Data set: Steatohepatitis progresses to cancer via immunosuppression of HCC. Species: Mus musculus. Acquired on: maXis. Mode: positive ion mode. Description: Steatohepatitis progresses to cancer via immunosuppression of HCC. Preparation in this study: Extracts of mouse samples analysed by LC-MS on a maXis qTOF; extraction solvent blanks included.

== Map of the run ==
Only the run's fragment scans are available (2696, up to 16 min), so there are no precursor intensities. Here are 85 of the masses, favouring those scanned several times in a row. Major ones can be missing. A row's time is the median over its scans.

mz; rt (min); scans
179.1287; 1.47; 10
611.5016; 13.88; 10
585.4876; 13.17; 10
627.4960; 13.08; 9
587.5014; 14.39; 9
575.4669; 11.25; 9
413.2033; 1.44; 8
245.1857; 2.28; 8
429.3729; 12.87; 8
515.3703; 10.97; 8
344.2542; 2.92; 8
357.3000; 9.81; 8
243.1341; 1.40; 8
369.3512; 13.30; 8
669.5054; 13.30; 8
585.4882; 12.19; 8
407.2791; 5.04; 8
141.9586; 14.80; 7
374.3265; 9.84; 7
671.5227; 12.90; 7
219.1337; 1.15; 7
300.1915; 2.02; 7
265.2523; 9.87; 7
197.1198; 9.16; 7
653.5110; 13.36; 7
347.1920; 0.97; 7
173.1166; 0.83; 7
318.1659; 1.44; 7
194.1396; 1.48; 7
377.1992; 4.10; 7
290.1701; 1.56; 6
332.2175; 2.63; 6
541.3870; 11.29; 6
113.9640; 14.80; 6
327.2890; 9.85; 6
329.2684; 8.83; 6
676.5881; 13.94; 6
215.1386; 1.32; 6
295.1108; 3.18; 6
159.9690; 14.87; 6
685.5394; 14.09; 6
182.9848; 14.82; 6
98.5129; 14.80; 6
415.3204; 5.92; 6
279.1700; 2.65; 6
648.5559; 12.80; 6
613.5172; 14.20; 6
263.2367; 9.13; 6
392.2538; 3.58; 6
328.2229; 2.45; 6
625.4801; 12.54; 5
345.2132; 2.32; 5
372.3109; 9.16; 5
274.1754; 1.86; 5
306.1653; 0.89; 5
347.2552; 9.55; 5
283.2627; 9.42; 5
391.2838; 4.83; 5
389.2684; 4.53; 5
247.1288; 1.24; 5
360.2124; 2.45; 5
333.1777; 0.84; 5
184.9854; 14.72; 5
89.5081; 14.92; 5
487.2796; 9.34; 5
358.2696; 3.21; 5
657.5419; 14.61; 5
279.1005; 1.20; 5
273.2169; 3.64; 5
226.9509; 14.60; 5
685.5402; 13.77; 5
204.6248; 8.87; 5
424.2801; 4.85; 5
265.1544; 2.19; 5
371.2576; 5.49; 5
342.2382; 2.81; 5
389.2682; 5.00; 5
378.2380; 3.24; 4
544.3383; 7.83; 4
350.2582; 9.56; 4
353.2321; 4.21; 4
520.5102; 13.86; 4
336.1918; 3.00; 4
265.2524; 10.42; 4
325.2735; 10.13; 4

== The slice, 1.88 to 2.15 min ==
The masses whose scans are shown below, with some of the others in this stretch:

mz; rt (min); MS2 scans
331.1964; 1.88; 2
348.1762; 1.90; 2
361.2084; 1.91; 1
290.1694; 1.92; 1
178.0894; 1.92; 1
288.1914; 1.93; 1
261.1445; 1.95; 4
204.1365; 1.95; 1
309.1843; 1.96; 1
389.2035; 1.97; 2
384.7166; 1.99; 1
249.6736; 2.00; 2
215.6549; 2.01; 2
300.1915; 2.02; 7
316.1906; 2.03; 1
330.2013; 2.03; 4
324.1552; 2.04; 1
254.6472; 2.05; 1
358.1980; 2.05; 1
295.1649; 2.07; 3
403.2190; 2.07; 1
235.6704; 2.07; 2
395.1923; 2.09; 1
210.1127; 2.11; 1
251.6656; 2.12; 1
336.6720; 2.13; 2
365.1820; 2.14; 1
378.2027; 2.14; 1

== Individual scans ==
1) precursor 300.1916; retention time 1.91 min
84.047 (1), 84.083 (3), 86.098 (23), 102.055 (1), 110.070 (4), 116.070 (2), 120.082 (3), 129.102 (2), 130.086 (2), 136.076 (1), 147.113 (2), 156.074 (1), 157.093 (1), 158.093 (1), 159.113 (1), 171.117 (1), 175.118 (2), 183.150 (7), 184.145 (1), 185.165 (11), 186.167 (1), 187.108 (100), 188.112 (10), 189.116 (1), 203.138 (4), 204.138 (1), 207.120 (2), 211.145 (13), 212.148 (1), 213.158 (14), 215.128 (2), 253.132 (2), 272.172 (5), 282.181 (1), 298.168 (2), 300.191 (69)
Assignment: C14H26N3O4+; most likely C14H25N3O4 as [M+H]+. No structure assigned. Estimated probability 0.97.
Ranked candidates for C14H25N3O4 [M+H]+: Ile-Pro-Ala, CCC(C)C(N)C(=O)N1CCCC1C(=O)NC(C)C(=O)O (0.15); Leu-Pro-Ala, CC(C)CC(N)C(=O)N1CCCC1C(=O)NC(C)C(=O)O (0.10); none of these (0.75)
Assigned peaks: m/z 183.150 C10H19N2O+; m/z 185.165 C10H21N2O+; m/z 187.108 C8H15N2O3+; m/z 211.145 C11H19N2O2+ (loss of C3H7NO2); m/z 300.191 C14H26N3O4+ precursor

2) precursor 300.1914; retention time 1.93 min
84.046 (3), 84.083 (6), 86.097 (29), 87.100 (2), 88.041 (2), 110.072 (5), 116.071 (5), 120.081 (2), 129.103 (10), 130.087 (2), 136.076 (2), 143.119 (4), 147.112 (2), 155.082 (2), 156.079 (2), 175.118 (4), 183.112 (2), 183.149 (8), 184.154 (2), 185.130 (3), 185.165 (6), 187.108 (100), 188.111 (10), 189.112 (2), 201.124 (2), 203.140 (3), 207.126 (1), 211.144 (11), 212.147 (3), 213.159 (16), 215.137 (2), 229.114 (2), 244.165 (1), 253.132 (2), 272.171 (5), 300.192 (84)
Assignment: C14H26N3O4+; most likely C14H25N3O4 as [M+H]+. No structure assigned. Estimated probability 0.96.
Ranked candidates for C14H25N3O4 [M+H]+: Ile-Pro-Ala, CCC(C)C(N)C(=O)N1CCCC1C(=O)NC(C)C(=O)O (0.15); Leu-Pro-Ala, CC(C)CC(N)C(=O)N1CCCC1C(=O)NC(C)C(=O)O (0.10); none of these (0.75)
Assigned peaks: m/z 86.097 C5H12N+; m/z 110.072 C5H8N3+; m/z 116.071 C5H10NO2+; m/z 129.103 C6H13N2O+; m/z 183.149 C10H19N2O+; m/z 185.165 C10H21N2O+; m/z 187.108 C8H15N2O3+; m/z 211.144 C11H19N2O2+ (loss of C3H7NO2); m/z 213.159 C11H21N2O2+ (loss of C3H5NO2); m/z 300.192 C14H26N3O4+ precursor

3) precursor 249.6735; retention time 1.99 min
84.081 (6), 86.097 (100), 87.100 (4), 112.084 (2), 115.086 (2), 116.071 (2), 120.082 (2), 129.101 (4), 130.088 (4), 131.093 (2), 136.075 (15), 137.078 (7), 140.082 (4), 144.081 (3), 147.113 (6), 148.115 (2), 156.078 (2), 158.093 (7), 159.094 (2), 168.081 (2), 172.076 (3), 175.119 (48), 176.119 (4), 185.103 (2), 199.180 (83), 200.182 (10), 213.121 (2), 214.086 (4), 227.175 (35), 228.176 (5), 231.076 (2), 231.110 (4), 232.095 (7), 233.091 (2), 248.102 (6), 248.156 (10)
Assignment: No confident formula. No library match.

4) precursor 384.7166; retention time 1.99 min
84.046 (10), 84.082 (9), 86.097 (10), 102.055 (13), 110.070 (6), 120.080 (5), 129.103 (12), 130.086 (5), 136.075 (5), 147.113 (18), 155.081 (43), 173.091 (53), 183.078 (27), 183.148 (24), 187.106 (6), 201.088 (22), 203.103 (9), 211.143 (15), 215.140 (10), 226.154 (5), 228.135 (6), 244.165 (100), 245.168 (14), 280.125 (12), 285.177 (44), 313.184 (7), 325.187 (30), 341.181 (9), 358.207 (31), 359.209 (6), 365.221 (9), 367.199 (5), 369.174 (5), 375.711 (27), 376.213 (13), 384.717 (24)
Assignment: Low-mass fragments fit 173.091 C7H13N2O3+, 155.081 C7H11N2O2+, 147.113 C6H15N2O2+, 129.103 C6H13N2O+, 102.055 C4H8NO2+, 86.097 C5H12N+. No confident formula. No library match.

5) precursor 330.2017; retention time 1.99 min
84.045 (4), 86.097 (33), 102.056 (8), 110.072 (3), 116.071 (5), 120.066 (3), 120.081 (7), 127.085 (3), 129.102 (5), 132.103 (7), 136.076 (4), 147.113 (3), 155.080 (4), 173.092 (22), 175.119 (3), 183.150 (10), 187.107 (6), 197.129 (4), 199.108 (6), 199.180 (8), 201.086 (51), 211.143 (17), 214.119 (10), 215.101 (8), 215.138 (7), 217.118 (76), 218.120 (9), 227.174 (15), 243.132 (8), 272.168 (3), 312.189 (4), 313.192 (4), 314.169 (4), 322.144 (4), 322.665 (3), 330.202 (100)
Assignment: C15H28N3O5+; most likely C15H27N3O5 as [M+H]+. No structure assigned. Estimated probability 0.97.
Ranked candidates for C15H27N3O5 [M+H]+: Ile-Pro-Thr, CCC(C)C(N)C(=O)N1CCCC1C(=O)NC(C(=O)O)C(C)O (0.20); Leu-Pro-Thr, CC(C)CC(N)C(=O)N1CCCC1C(=O)NC(C(=O)O)C(C)O (0.06); Ile-Thr-Pro, CCC(C)C(N)C(=O)NC(C(=O)N1CCCC1C(=O)O)C(C)O (0.03); none of these (0.71)
Assigned peaks: m/z 84.045 C4H6NO+; m/z 86.097 C5H12N+; m/z 102.056 C4H8NO2+; m/z 110.072 C5H8N3+; m/z 116.071 C5H10NO2+; m/z 120.066 C4H10NO3+; m/z 120.081 C8H10N+; m/z 129.102 C6H13N2O+; m/z 132.103 C6H14NO2+; m/z 136.076 C8H10NO+; m/z 147.113 C6H15N2O2+; m/z 173.092 C7H13N2O3+; m/z 183.150 C10H19N2O+; m/z 197.129 C10H17N2O2+; m/z 199.108 C9H15N2O3+; m/z 199.180 C11H23N2O+; m/z 201.086 C8H13N2O4+; m/z 211.143 C11H19N2O2+; m/z 214.119 C9H16N3O3+; m/z 215.138 C10H19N2O3+; m/z 217.118 C9H17N2O4+; m/z 330.202 C15H28N3O5+ precursor

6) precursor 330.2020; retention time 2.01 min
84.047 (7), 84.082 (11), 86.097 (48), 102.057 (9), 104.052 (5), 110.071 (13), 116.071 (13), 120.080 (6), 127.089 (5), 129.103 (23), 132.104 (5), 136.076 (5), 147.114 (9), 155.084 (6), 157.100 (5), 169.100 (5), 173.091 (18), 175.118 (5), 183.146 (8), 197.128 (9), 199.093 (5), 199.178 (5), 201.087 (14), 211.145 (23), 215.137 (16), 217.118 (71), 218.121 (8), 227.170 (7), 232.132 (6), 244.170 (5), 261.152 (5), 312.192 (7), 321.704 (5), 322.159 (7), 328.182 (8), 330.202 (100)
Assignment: C15H28N3O5+; most likely C15H27N3O5 as [M+H]+. No structure assigned. Estimated probability 0.93.
Ranked candidates for C15H27N3O5 [M+H]+: Ile-Pro-Thr, CCC(C)C(N)C(=O)N1CCCC1C(=O)NC(C(=O)O)C(C)O (0.19); Leu-Pro-Thr, CC(C)CC(N)C(=O)N1CCCC1C(=O)NC(C(=O)O)C(C)O (0.06); Ile-Thr-Pro, CCC(C)C(N)C(=O)NC(C(=O)N1CCCC1C(=O)O)C(C)O (0.03); none of these (0.72)
Assigned peaks: m/z 86.097 C5H12N+; m/z 110.071 C5H8N3+; m/z 116.071 C5H10NO2+; m/z 120.080 C8H10N+; m/z 129.103 C6H13N2O+; m/z 136.076 C8H10NO+; m/z 147.114 C6H15N2O2+; m/z 197.128 C10H17N2O2+; m/z 201.087 C8H13N2O4+; m/z 211.145 C11H19N2O2+; m/z 217.118 C9H17N2O4+; m/z 312.192 C15H26N3O4+ (loss of H2O); m/z 330.202 C15H28N3O5+ precursor

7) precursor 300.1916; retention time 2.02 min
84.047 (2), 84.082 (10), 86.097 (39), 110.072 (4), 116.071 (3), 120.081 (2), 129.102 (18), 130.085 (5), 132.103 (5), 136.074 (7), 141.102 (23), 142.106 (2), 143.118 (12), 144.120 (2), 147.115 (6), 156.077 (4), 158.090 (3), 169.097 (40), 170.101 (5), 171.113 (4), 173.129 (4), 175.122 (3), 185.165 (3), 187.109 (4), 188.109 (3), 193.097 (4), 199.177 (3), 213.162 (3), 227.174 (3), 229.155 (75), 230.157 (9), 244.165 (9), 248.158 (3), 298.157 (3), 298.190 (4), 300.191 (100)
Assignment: C14H26N3O4+; most likely C14H25N3O4 as [M+H]+. No structure assigned. Estimated probability 0.98.
Ranked candidates for C14H25N3O4 [M+H]+: Ala-Pro-Ile, CCC(C)C(NC(=O)C1CCCN1C(=O)C(C)N)C(=O)O (0.14); Ala-Pro-Leu, CC(C)CC(NC(=O)C1CCCN1C(=O)C(C)N)C(=O)O (0.07); none of these (0.79)
Assigned peaks: m/z 86.097 C5H12N+; m/z 110.072 C5H8N3+; m/z 116.071 C5H10NO2+; m/z 129.102 C6H13N2O+; m/z 132.103 C6H14NO2+; m/z 141.102 C7H13N2O+; m/z 143.118 C7H15N2O+; m/z 156.077 C6H10N3O2+; m/z 169.097 C8H13N2O2+; m/z 171.113 C8H15N2O2+; m/z 173.129 C8H17N2O2+; m/z 187.109 C8H15N2O3+; m/z 229.155 C11H21N2O3+ (loss of C3H5NO); m/z 300.191 C14H26N3O4+ precursor

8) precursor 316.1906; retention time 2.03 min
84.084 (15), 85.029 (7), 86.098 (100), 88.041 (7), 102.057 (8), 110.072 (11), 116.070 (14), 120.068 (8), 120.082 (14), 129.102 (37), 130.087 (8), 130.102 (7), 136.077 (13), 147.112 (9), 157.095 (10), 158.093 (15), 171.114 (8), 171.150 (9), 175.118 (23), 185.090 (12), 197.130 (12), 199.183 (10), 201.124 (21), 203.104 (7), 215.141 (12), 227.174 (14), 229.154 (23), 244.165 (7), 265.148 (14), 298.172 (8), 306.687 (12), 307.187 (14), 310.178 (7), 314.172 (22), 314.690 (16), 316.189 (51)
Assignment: Low-mass fragments fit 171.150 C9H19N2O+, 130.087 C6H12NO2+, 129.102 C6H13N2O+, 116.070 C5H10NO2+, 85.029 C4H5O2+. No confident formula. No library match.

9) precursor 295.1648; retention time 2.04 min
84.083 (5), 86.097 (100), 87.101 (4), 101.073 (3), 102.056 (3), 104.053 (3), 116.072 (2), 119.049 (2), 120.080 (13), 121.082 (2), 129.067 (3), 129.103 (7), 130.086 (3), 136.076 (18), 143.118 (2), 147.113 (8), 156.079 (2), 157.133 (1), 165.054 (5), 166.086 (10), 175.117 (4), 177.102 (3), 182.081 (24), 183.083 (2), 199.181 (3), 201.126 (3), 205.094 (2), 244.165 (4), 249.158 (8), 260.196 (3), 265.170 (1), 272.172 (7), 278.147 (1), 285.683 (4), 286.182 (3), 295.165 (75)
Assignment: C15H23N2O4+; most likely C15H22N2O4 as [M+H]+. No structure assigned. This scan alone may not settle the call. Estimated probability 0.89.
Assigned peaks: m/z 86.097 C5H12N+; m/z 120.080 C8H10N+; m/z 129.103 C6H13N2O+; m/z 136.076 C8H10NO+; m/z 147.113 C6H15N2O2+; m/z 165.054 C9H9O3+; m/z 166.086 C9H12NO2+; m/z 182.081 C9H12NO3+; m/z 295.165 C15H23N2O4+ precursor

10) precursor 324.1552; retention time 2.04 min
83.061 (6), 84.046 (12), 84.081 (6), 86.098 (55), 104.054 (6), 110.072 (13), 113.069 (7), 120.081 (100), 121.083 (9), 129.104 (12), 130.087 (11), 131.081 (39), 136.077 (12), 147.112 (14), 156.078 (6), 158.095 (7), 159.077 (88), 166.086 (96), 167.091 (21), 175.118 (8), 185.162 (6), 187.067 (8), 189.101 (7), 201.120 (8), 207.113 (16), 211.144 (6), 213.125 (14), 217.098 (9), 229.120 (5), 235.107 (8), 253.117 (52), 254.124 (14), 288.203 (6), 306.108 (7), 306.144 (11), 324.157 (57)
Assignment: Likely Ala-Ser-Phe, CC(N)C(=O)NC(CO)C(=O)NC(Cc1ccccc1)C(=O)O or a close isomer (C15H21N3O5, [M+H]+). Estimated probability 0.73.
Assigned peaks: m/z 83.061 C4H7N2+; m/z 84.081 C5H10N+; m/z 110.072 C5H8N3+; m/z 120.081 C8H10N+; m/z 130.087 C6H12NO2+; m/z 131.081 C5H11N2O2+; m/z 136.077 C8H10NO+; m/z 147.112 C6H15N2O2+; m/z 156.078 C6H10N3O2+; m/z 159.077 C6H11N2O3+; m/z 166.086 C9H12NO2+; m/z 207.113 C11H15N2O2+; m/z 211.144 C11H19N2O2+; m/z 217.098 C12H13N2O2+; m/z 235.107 C12H15N2O3+ (loss of C3H7NO2); m/z 306.144 C15H20N3O4+ (loss of H2O); m/z 324.157 C15H22N3O5+ precursor

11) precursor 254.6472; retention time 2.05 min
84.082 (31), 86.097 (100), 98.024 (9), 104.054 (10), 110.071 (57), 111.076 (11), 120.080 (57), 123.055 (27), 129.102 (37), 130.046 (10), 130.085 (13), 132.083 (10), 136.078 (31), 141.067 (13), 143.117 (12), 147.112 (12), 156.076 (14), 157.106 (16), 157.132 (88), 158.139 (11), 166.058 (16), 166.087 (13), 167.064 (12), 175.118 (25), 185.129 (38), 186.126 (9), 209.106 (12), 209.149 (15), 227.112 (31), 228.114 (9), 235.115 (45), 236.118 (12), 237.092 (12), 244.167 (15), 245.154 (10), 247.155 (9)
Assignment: No confident formula. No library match.

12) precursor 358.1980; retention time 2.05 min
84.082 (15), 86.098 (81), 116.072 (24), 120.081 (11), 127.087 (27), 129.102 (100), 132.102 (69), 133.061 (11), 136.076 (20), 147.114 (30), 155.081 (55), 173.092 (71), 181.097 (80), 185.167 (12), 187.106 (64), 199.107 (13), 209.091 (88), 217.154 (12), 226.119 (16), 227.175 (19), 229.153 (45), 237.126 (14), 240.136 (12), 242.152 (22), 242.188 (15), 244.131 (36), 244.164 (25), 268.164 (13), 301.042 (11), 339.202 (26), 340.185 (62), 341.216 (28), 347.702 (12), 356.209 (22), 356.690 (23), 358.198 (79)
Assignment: C16H28N3O6+; most likely C16H27N3O6 as [M+H]+. No structure assigned.

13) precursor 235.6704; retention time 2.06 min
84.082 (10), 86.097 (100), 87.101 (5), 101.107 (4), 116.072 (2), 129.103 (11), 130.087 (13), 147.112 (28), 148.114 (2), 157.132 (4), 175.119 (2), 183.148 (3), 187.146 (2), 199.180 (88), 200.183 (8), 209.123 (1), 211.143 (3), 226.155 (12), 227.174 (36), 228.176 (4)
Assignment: No confident formula. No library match.

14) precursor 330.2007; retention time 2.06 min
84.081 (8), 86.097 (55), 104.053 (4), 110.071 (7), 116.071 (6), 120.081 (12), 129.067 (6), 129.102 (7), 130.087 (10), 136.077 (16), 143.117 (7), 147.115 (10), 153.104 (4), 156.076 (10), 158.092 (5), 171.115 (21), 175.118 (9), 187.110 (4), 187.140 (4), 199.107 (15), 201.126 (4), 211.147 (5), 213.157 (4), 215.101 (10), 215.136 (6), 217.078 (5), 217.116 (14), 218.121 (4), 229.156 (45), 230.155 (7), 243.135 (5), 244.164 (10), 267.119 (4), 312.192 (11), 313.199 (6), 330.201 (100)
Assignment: C15H28N3O5+; most likely C15H27N3O5 as [M+H]+. No structure assigned. Estimated probability 0.87.
Assigned peaks: m/z 84.081 C5H10N+; m/z 86.097 C5H12N+; m/z 110.071 C5H8N3+; m/z 116.071 C5H10NO2+; m/z 120.081 C8H10N+; m/z 129.067 C5H9N2O2+; m/z 129.102 C6H13N2O+; m/z 130.087 C6H12NO2+; m/z 143.117 C7H15N2O+; m/z 156.076 C6H10N3O2+; m/z 158.092 C6H12N3O2+; m/z 199.107 C9H15N2O3+; m/z 243.135 C11H19N2O4+ (loss of C4H9NO); m/z 312.192 C15H26N3O4+ (loss of H2O); m/z 313.199 C15H27N3O4+•; m/z 330.201 C15H28N3O5+ precursor

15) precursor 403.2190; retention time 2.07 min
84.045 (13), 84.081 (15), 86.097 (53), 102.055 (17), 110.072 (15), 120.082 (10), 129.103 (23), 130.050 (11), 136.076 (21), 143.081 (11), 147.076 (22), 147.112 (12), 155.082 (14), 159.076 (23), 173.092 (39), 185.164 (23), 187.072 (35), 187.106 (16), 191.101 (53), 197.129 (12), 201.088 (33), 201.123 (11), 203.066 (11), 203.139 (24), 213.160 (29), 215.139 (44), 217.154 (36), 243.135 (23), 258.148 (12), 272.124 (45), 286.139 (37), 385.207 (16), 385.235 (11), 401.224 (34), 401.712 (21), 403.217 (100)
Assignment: Low-mass fragments fit 173.092 C7H13N2O3+, 155.082 C7H11N2O2+, 147.112 C6H15N2O2+, 147.076 C5H11N2O3+, 143.081 C6H11N2O2+, 136.076 C8H10NO+, 130.050 C5H8NO3+, 129.103 C6H13N2O+, 102.055 C4H8NO2+, 84.081 C5H10N+, 84.045 C4H6NO+. Possible markers: 136.076 (tyrosine immonium), 84.081 (lysine or pipecolate immonium), 84.045 (glutamate or glutamine fragment). No confident formula. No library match.

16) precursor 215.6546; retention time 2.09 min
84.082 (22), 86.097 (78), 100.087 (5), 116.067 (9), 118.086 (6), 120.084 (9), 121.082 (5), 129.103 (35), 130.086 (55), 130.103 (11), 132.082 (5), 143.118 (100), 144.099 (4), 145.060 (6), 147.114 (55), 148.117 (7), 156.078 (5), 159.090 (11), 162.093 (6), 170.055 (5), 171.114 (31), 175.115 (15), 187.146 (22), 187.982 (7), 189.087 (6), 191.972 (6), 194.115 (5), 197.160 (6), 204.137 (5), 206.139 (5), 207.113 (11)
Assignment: No confident formula. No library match.

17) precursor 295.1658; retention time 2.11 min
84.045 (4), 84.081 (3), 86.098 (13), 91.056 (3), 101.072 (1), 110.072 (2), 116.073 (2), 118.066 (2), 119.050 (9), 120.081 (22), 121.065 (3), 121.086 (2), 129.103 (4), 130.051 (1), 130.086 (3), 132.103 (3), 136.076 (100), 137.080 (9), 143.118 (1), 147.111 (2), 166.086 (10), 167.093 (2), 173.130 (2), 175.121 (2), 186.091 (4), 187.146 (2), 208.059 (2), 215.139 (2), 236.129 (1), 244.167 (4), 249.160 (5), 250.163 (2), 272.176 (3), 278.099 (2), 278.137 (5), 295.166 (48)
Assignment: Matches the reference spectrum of H-Tyr-Leu-OH. Formula C15H22N2O4, ion [M+H]+, structure CC(C)CC(NC(=O)C(N)Cc1ccc(O)cc1)C(=O)O. Isomers are not excluded.
Assigned peaks: m/z 84.045 C4H6NO+; m/z 84.081 C5H10N+; m/z 119.050 C8H7O+; m/z 120.081 C8H10N+; m/z 121.065 C8H9O+; m/z 129.103 C6H13N2O+; m/z 130.086 C6H12NO2+; m/z 136.076 C8H10NO+; m/z 166.086 C9H12NO2+; m/z 249.160 C14H21N2O2+ (loss of CH2O2); m/z 295.166 C15H23N2O4+ precursor

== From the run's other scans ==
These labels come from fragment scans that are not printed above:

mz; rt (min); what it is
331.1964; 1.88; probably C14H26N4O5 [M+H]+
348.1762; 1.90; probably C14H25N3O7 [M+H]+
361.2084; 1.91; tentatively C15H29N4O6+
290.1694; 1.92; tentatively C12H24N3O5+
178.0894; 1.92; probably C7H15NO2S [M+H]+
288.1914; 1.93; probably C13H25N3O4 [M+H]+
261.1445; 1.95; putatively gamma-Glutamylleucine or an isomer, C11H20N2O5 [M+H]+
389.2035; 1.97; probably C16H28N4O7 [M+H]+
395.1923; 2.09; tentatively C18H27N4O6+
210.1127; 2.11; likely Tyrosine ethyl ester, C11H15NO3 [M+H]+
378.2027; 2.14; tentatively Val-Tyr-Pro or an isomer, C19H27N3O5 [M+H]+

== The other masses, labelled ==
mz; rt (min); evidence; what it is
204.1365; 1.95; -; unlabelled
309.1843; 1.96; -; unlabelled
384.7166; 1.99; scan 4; unlabelled
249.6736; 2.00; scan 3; unlabelled
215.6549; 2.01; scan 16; unlabelled
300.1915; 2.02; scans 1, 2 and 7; probably C14H25N3O4 [M+H]+
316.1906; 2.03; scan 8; unlabelled
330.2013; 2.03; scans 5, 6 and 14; probably C15H27N3O5 [M+H]+
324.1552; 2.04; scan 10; likely Ala-Ser-Phe or an isomer, C15H21N3O5 [M+H]+
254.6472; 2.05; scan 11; unlabelled
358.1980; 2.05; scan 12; probably C16H27N3O6 [M+H]+
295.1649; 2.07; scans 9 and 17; putatively H-Tyr-Leu-OH or an isomer, C15H22N2O4 [M+H]+
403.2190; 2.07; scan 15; unlabelled
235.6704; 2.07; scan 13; unlabelled
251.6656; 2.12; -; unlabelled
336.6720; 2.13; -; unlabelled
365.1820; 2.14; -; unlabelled